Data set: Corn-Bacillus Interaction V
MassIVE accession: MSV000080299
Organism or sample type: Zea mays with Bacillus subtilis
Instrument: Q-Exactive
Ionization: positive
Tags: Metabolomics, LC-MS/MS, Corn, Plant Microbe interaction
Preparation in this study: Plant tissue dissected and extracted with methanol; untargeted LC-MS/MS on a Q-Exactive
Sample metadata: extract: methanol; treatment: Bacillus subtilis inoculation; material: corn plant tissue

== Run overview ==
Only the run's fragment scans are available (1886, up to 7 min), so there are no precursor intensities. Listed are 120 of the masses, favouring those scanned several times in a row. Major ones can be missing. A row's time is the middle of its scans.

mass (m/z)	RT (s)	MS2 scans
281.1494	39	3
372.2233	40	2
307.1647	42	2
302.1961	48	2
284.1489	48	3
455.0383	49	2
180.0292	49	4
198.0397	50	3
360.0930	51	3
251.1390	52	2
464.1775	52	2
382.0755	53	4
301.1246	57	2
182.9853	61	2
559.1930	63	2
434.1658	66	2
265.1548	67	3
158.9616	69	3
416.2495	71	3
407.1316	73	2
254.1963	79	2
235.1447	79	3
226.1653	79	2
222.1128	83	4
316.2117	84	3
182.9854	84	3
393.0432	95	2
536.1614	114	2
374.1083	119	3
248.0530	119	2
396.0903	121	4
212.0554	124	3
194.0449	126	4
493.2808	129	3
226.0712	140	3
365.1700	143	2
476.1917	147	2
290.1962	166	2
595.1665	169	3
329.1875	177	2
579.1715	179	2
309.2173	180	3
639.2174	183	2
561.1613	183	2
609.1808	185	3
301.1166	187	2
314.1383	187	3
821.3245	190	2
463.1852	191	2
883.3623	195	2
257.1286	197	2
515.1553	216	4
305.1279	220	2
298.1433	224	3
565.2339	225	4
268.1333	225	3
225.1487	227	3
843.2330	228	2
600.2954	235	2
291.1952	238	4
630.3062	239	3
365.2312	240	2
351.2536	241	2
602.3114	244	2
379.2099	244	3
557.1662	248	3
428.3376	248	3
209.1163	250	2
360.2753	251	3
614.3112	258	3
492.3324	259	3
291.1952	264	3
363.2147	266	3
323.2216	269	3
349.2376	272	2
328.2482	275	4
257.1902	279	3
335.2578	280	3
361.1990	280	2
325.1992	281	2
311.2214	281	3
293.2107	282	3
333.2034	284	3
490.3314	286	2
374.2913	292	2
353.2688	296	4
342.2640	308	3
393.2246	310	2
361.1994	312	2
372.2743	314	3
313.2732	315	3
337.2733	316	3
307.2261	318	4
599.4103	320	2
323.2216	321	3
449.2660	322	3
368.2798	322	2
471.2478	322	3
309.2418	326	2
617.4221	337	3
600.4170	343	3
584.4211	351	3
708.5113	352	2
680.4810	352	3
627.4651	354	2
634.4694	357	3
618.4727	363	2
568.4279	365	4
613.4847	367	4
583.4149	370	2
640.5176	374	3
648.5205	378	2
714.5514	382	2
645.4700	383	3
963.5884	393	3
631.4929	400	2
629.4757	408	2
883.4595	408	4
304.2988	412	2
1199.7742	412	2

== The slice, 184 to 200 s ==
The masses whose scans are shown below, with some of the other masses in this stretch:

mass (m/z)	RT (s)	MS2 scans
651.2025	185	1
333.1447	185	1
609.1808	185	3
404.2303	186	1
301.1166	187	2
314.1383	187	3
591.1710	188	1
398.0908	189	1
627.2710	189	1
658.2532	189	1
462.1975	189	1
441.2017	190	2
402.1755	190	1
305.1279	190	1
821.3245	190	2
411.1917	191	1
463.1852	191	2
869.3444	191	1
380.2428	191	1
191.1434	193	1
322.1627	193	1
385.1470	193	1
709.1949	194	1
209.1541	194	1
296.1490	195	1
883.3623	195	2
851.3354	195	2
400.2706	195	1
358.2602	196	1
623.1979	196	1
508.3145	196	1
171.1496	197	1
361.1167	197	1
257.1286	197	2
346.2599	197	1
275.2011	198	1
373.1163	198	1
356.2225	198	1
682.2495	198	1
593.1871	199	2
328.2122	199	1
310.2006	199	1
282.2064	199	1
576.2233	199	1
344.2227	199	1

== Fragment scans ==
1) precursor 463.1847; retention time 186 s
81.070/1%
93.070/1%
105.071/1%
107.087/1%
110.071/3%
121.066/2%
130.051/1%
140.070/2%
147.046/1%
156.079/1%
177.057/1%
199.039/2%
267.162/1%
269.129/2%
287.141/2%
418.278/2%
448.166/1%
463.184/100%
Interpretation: Ion formula C24H28N2NaO6+; adduct and structure open. Another ion of the same compound would help confirm this. Estimated probability 0.96.
Assigned peaks:
- 81.070 C6H9+
- 93.070 C7H9+
- 107.087 C8H11+
- 130.051 C6H7N2Na+•
- 140.070 C7H10NO2+
- 156.079 C9H11NNa+
- 177.057 C13H7N+•
- 199.039 C12H7O3+
- 267.162 C18H21NO+•
- 463.184 C24H28N2NaO6+ precursor

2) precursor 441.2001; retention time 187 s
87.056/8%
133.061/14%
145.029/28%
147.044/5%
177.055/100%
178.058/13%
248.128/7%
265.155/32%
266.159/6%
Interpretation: Tentative: Diferuloyl putrescine (C24H28N2O6, [M+H]+), COc1cc(C=CC(=O)NCCCCNC(=O)C=Cc2ccc(O)c(OC)c2)ccc1O, or a close isomer.
Assigned peaks:
- 145.029 C9H5O2+
- 177.055 C10H9O3+
- 248.128 C14H18NO3+
- 265.155 C14H21N2O3+

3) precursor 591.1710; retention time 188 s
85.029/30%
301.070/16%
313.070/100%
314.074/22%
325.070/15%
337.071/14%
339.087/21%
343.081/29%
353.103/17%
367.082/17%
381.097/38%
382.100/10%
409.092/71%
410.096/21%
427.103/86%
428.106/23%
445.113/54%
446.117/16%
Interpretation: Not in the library, but it fragments like Cassiaoccidentalin A (CC1OC(c2c(O)cc3oc(-c4ccc(O)cc4)cc(=O)c3c2O)C(OC2OC(C)C(O)C(O)C2O)C(=O)C1O) offset by +30.0106 = +CH2O. Formula C28H30O14, [M+H]+. The formula is firmer than the structure.
Assigned peaks:
- 85.029 C4H5O2+
- 301.070 C16H13O6+
- 313.070 C17H13O6+
- 325.070 C18H13O6+
- 337.071 C19H13O6+
- 339.087 C19H15O6+
- 343.081 C18H15O7+
- 353.103 C20H17O6+
- 367.082 C20H15O7+
- 381.097 C21H17O7+
- 409.092 C22H17O8+
- 427.103 C22H19O9+
- 445.113 C22H21O10+

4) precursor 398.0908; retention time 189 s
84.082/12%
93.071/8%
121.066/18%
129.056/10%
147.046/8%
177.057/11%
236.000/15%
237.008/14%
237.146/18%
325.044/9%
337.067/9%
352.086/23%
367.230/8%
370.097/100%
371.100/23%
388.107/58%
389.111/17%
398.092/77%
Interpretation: Precursor loses CO to 370.097, CH2O2 to 352.086. Fragments with one fitting formula: 93.071 C7H9+.

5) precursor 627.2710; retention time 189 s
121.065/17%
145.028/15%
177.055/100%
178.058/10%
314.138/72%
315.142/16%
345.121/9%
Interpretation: Ion formula C36H39N2O8+; adduct and structure open. Estimated probability 1.00.
Assigned peaks:
- 121.065 C8H9O+
- 145.028 C9H5O2+
- 177.055 C10H9O3+
- 314.138 C18H20NO4+

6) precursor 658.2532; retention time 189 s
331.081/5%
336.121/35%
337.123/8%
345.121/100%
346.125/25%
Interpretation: Tentative formulas, best first: C26H44NO18+, score 0.42.

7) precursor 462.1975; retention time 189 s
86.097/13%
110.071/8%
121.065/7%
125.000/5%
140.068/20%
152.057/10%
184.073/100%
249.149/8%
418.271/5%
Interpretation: Fragments with one fitting formula: 121.065 C8H9O+, 86.097 C5H12N+.

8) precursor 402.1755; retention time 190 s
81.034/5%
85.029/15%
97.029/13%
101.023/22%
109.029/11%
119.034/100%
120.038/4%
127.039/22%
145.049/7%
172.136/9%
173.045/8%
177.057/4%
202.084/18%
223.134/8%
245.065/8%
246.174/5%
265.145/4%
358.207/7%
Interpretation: Ion C18H28NO9+, likely [M+NH4]+ of C18H24O9; structure open. Estimated probability 0.96.
Assigned peaks:
- 81.034 C5H5O+
- 85.029 C4H5O2+
- 97.029 C5H5O2+
- 101.023 C4H5O3+
- 109.029 C6H5O2+
- 119.034 C4H7O4+
- 127.039 C6H7O3+
- 145.049 C6H9O4+
- 173.045 C7H9O5+
- 245.065 C10H13O7+
- 265.145 C15H21O4+
Candidates for C18H24O9 [M+NH4]+, with the chance of each:
- 19% COC(=O)CC(=O)OCC1OC(OCCc2ccccc2)C(O)C(O)C1O (in silico)
- 81% something else

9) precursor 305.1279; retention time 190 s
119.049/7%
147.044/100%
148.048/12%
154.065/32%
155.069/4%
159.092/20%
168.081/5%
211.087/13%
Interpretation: Ion C19H17N2O2+, likely [M+H]+ of C19H16N2O2; structure open. Estimated probability 0.85.
Assigned peaks:
- 119.049 C8H7O+
- 147.044 C9H7O2+
- 154.065 C11H8N+
- 159.092 C10H11N2+
- 168.081 C12H10N+
- 211.087 C13H11N2O+ loss of C6H6O
Candidates for C19H18N2O3 [M+H-H2O]+, with the chance of each:
- 12% N-(p-Coumaroyl) serotonin, O=C(C=Cc1ccc(O)cc1)NCCc1c[nH]c2ccc(O)cc12
- 88% something else

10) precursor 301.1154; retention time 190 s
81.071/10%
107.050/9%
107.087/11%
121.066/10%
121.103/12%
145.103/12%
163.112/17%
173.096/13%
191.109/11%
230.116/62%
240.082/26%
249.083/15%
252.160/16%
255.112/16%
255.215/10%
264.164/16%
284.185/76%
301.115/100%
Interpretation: Fragments with one fitting formula: 163.112 C11H15O+, 81.071 C6H9+.

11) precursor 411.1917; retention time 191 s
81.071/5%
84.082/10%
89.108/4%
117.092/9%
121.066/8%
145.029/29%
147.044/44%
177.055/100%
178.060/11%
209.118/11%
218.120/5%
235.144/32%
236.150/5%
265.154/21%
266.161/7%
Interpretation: [M+H]+ of C23H26N2O5; best candidate, uncertain: COc1cc(C=CC(=O)NCCCCNC(=O)C=Cc2ccc(O)cc2)ccc1O. Estimated probability 0.69.
Assigned peaks:
- 81.071 C6H9+
- 84.082 C5H10N+
- 89.108 C4H13N2+
- 145.029 C9H5O2+
- 147.044 C9H7O2+
- 177.055 C10H9O3+
- 209.118 C12H17O3+
- 235.144 C13H19N2O2+
- 265.154 C14H21N2O3+
Candidates for C23H26N2O5 [M+H]+, with the chance of each:
- 69% COc1cc(C=CC(=O)NCCCCNC(=O)C=Cc2ccc(O)cc2)ccc1O
- 4% Coumaroyl feruloylputrescine, COc1cc(C=CC(=O)N(CCCCN)C(=O)C=Cc2ccc(O)cc2)ccc1O
- 27% something else

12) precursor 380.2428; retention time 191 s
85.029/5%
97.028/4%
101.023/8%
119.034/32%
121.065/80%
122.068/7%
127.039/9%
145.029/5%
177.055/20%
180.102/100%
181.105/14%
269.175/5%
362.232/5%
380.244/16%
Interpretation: Ion formula probably C21H34NO5+. Estimated probability 0.56.
Assigned peaks:
- 85.029 C4H5O2+
- 97.028 C5H5O2+
- 101.023 C4H5O3+
- 119.034 C4H7O4+
- 121.065 C8H9O+
- 127.039 C6H7O3+
- 145.029 C9H5O2+
- 177.055 C10H9O3+
- 180.102 C10H14NO2+
- 269.175 C15H25O4+
- 362.232 C21H32NO4+ loss of H2O
- 380.244 C21H34NO5+ precursor

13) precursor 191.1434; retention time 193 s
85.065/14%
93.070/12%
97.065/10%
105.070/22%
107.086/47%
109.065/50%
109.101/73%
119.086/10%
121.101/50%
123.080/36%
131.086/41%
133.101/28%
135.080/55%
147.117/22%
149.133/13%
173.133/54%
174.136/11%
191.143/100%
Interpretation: Ion formula C13H19O+; adduct and structure open. Estimated probability 0.99.
Assigned peaks:
- 85.065 C5H9O+
- 93.070 C7H9+ loss of C6H10O
- 97.065 C6H9O+ loss of C7H10
- 105.070 C8H9+ loss of C5H10O
- 107.086 C8H11+ loss of C5H8O
- 109.065 C7H9O+ loss of C6H10
- 109.101 C8H13+ loss of C5H6O
- 119.086 C9H11+ loss of C4H8O
- 123.080 C8H11O+ loss of C5H8
- 131.086 C10H11+ loss of C3H8O
- 133.101 C10H13+ loss of C3H6O
- 135.080 C9H11O+ loss of C4H8
- 147.117 C11H15+ loss of C2H4O
- 149.133 C11H17+ loss of C2H2O
- 173.133 C13H17+ loss of H2O
- 191.143 C13H19O+ precursor

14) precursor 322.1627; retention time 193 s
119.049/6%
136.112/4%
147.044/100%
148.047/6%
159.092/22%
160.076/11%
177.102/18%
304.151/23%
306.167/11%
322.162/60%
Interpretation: Ion formula probably C15H25NNaO5+. Another ion of the same compound would help confirm this. Estimated probability 0.52.
Assigned peaks:
- 119.049 C8H7O+
- 136.112 C9H14N+
- 147.044 C9H7O2+
- 160.076 C10H10NO+
- 304.151 C15H23NNaO4+ loss of H2O
- 322.162 C15H25NNaO5+ precursor

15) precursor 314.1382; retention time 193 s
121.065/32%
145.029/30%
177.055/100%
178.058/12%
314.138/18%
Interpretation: Level 2: feruloyltyramine | C18H19NO4 | [M+H]+ | COc1cc(C=CC(=O)NCCc2ccc(O)cc2)ccc1O.
Assigned peaks:
- 121.065 C8H9O+ from *CCc1ccc(O)cc1
- 145.029 C9H5O2+
- 177.055 C10H9O3+ feruloyl acylium
- 314.138 C18H20NO4+ precursor

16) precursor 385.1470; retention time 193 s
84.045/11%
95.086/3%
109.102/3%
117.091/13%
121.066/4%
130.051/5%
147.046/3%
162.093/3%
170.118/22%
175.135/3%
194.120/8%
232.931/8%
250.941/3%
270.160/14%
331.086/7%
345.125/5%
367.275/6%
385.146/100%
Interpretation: Fragments with one fitting formula: 121.066 C8H9O+, 117.091 C6H13O2+, 95.086 C7H11+, 84.045 C4H6NO+. Often a marker: 84.045 (glutamate or glutamine fragment); isomers are possible.

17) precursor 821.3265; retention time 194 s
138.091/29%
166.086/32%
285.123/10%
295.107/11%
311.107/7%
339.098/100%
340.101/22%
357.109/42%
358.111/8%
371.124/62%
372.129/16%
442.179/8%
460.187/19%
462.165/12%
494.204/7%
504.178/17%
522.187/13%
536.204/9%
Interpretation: Ion C41H49N4O14+, likely [M+H]+ of C41H48N4O14; structure open. A better scan would help confirm this. Estimated probability 0.78.
Assigned peaks:
- 138.091 C8H12NO+
- 166.086 C9H12NO2+
- 285.123 C16H17N2O3+
- 295.107 C17H15N2O3+
- 357.109 C18H17N2O6+
- 371.124 C19H19N2O6+
- 460.187 C26H26N3O5+
- 462.165 C25H24N3O6+
- 494.204 C24H32NO10+
- 504.178 C27H26N3O7+
- 522.187 C27H28N3O8+
Candidates, with the chance of each:
- 7% COC(=O)C1C(=O)c2c([nH]c(Cc3[nH]c(C=O)c(C)c3CCOC3OC(CO)C(O)C(O)C3O)c2C)C1c1[nH]c(C=C2NC(=O)C(C3CO3)=C2C)c(C)c1CCC(=O)O as [M+H]+ (in silico)
- 3% Ep-PxB-2, COC(=O)C1C(=O)c2c([nH]c(Cc3[nH]c(C=O)c(C)c3CCOC3OC(CO)C(O)C(O)C3O)c2C)C1c1[nH]c(C=C2NC(=O)C(C(O)CO)=C2C)c(C)c1CCC(=O)O as [M+H-H2O]+
- 90% something else

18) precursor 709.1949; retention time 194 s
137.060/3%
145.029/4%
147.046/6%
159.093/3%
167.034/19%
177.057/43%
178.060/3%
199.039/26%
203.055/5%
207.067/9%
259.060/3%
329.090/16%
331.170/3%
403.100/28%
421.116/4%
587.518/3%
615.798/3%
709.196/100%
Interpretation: Ion formula C30H38NaO18+; adduct and structure open. Estimated probability 0.98.
Assigned peaks:
- 137.060 C8H9O2+
- 145.029 C9H5O2+
- 167.034 C8H7O4+
- 199.039 C12H7O3+
- 203.055 C8H11O6+
- 259.060 C14H11O5+
- 331.170 C23H23O2+
- 709.196 C30H38NaO18+ precursor

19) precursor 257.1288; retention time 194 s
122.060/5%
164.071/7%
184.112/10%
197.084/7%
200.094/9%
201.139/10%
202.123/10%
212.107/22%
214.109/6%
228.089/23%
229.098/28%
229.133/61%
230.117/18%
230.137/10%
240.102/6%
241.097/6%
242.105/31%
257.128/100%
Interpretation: Ion formula C15H17N2O2+; adduct and structure open. Estimated probability 1.00.
Assigned peaks:
- 122.060 C7H8NO+
- 164.071 C9H10NO2+ loss of C6H7N
- 184.112 C13H14N+ loss of C2H3NO2
- 197.084 C13H11NO+•
- 200.094 C12H12N2O+•
- 201.139 C13H17N2+ loss of C2O2
- 202.123 C13H16NO+ loss of C2HNO
- 212.107 C14H14NO+ loss of CH3NO
- 228.089 C13H12N2O2+•
- 229.098 C13H13N2O2+ loss of C2H4
- 229.133 C14H17N2O+ loss of CO
- 230.117 C14H16NO2+ loss of HCN
- 240.102 C15H14NO2+ loss of NH3
- 241.097 C14H13N2O2+ loss of CH4
- 242.105 C14H14N2O2+•
- 257.128 C15H17N2O2+ precursor

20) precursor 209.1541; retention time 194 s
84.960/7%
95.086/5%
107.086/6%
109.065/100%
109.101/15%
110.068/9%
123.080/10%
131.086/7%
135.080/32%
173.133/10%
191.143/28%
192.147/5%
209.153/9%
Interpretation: Ion C13H21O2+, likely [M+H]+ of C13H20O2; structure open. Estimated probability 0.85.
Assigned peaks:
- 95.086 C7H11+
- 107.086 C8H11+
- 109.065 C7H9O+
- 109.101 C8H13+
- 123.080 C8H11O+ loss of C5H10O
- 131.086 C10H11+
- 135.080 C9H11O+ loss of C4H10O
- 173.133 C13H17+ loss of 2 H2O
- 191.143 C13H19O+ loss of H2O
- 209.153 C13H21O2+ precursor

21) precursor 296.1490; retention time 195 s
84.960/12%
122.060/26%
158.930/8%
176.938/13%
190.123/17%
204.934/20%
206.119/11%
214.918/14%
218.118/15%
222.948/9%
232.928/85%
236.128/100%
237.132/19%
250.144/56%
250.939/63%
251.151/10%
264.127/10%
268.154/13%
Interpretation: Ion C15H22NO5+, likely [M+H]+ of C15H21NO5; structure open.

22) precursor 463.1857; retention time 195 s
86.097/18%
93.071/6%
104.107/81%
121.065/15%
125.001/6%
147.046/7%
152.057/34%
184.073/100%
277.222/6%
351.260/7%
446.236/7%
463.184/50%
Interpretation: Elutes with scan 2, and together they fit one molecule, C24H28N2O6, as [M+H]+ there and [M+Na]+ here. Without that clue: Fragments with one fitting formula: 121.065 C8H9O+, 104.107 C5H14NO+, 86.097 C5H12N+. Often a marker: 104.107 (choline); isomers are possible.

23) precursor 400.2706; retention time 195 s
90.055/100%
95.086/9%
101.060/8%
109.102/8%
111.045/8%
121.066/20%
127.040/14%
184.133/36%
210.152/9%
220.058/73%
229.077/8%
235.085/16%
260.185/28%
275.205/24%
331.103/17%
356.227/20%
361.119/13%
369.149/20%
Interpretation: Ion formula probably C21H38NO6+.

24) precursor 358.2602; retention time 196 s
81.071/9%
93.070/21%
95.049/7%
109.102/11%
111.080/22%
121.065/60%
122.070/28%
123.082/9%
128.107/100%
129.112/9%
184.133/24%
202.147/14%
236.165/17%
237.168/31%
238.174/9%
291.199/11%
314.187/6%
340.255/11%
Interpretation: Fragments with one fitting formula: 128.107 C7H14NO+, 121.065 C8H9O+, 95.049 C6H7O+, 93.070 C7H9+, 81.071 C6H9+.

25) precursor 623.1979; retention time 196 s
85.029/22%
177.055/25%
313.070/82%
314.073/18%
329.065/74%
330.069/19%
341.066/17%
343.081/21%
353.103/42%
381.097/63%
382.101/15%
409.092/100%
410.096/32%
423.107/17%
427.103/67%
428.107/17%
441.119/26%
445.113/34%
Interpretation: Ion C29H35O15+, likely [M+H]+ of C29H34O15; structure open. Estimated probability 0.92.
Assigned peaks:
- 85.029 C4H5O2+
- 177.055 C10H9O3+
- 313.070 C17H13O6+
- 329.065 C17H13O7+
- 341.066 C18H13O7+
- 343.081 C18H15O7+
- 353.103 C20H17O6+
- 381.097 C21H17O7+
- 427.103 C22H19O9+
- 441.119 C23H21O9+
- 445.113 C22H21O10+

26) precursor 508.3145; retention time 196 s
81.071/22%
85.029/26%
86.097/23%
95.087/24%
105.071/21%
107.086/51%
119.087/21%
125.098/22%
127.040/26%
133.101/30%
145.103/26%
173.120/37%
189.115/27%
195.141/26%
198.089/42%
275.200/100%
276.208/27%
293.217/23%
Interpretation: Fragments with one fitting formula: 133.101 C10H13+, 107.086 C8H11+, 86.097 C5H12N+. Often a marker: 86.097 (leucine or isoleucine immonium); isomers are possible.

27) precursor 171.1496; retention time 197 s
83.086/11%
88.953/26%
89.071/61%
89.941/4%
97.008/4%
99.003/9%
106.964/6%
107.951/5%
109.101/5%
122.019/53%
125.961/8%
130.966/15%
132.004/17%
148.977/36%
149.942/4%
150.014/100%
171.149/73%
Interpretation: Ion formula probably C9H19N2O+. This spectrum alone may not be enough to confirm it. Some main peaks are unassigned, so the spectrum may be mixed.

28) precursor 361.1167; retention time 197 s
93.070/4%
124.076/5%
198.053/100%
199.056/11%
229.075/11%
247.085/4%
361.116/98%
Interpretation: Precursor loses C5H8O4 to 229.075. Fragments with one fitting formula: 124.076 C7H10NO+. Tentative formulas, best first: C14H22N2O7P+, score 0.25.

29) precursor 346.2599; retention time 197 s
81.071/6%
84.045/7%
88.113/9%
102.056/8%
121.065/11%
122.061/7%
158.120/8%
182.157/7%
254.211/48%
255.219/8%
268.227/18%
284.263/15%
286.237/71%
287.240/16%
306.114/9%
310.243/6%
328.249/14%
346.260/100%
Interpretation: Ion formula probably C18H36NO5+. Estimated probability 0.72.
Assigned peaks:
- 84.045 C4H6NO+
- 88.113 C5H14N+
- 121.065 C8H9O+
- 122.061 C7H8NO+
- 254.211 C15H28NO2+ loss of C3H8O3
- 268.227 C16H30NO2+ loss of C2H6O3
- 286.237 C16H32NO3+ loss of C2H4O2
- 328.249 C18H34NO4+ loss of H2O
- 346.260 C18H36NO5+ precursor

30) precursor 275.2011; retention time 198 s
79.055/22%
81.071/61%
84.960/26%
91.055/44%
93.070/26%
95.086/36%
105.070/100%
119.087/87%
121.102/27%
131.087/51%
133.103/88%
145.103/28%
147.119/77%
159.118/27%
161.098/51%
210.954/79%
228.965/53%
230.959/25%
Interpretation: Fragments with one fitting formula: 105.070 C8H9+, 95.086 C7H11+, 93.070 C7H9+, 91.055 C7H7+, 79.055 C6H7+. Often a marker: 91.055 (benzyl or tropylium); isomers are possible.

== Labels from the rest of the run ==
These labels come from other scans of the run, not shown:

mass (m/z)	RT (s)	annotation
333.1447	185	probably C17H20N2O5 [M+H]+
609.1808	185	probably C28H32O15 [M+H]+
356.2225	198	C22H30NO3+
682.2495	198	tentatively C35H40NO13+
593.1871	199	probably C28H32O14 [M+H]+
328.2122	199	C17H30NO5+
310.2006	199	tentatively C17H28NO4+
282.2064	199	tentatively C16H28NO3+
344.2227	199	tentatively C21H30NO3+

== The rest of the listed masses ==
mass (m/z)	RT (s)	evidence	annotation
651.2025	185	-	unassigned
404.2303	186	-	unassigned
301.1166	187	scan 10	unassigned
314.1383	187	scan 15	putatively feruloyltyramine, C18H19NO4 [M+H]+
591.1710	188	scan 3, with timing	probably [M+H-H2O]+ of the molecule that gives 609.1808 (C28H32O15)
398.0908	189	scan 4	unassigned
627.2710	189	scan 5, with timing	probably [2M+H]+ of the molecule that gives 314.1383 (putatively feruloyltyramine)
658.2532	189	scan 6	unassigned
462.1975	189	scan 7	unassigned
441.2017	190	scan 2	tentatively Diferuloyl putrescine or an isomer, C24H28N2O6 [M+H]+
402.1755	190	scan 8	probably C18H24O9 [M+NH4]+
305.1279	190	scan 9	probably C19H16N2O2 [M+H]+
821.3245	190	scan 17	probably C41H48N4O14 [M+H]+
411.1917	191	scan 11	tentatively COc1cc(C=CC(=O)NCCCCNC(=O)C=Cc2ccc(O)cc2)ccc1O, C23H26N2O5 [M+H]+
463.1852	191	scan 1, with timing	probably [M+Na]+ of the molecule that gives 441.2017 (tentatively Diferuloyl putrescine or an isomer)
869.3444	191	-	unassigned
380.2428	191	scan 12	tentatively C21H34NO5+
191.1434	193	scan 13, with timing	probably [M+H-H2O]+ of the molecule that gives 209.1541 (C13H20O2)
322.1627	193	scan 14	tentatively C15H25NNaO5+
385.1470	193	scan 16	unassigned
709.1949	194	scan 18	C30H38NaO18+
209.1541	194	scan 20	probably C13H20O2 [M+H]+
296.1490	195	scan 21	probably C15H21NO5 [M+H]+
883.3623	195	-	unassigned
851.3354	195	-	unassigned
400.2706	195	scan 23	tentatively C21H38NO6+
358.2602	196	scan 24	unassigned
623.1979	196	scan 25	probably C29H34O15 [M+H]+
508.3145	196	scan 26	unassigned
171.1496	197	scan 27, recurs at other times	tentatively C9H19N2O+ (the spectrum may be mixed) (perhaps background, or a peak's tail)
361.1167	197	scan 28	unassigned
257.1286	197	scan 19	C15H17N2O2+
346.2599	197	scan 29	tentatively C18H36NO5+
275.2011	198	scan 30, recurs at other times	unassigned (perhaps background, or a peak's tail)
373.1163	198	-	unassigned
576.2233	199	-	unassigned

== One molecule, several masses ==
- At 185 s, 2 masses probably come from one molecule, C28H32O15: 609.1808 [M+H]+ and 591.1710 [M+H-H2O]+.
- At 187 s, 2 masses probably come from one molecule, putatively feruloyltyramine (C18H19NO4): 314.1383 [M+H]+ and 627.2710 [2M+H]+.
- At 190 s, 2 masses probably come from one molecule, tentatively Diferuloyl putrescine or an isomer (C24H28N2O6): 441.2017 [M+H]+ and 463.1852 [M+Na]+.
- At 194 s, 2 masses probably come from one molecule, C13H20O2: 209.1541 [M+H]+ and 191.1434 [M+H-H2O]+.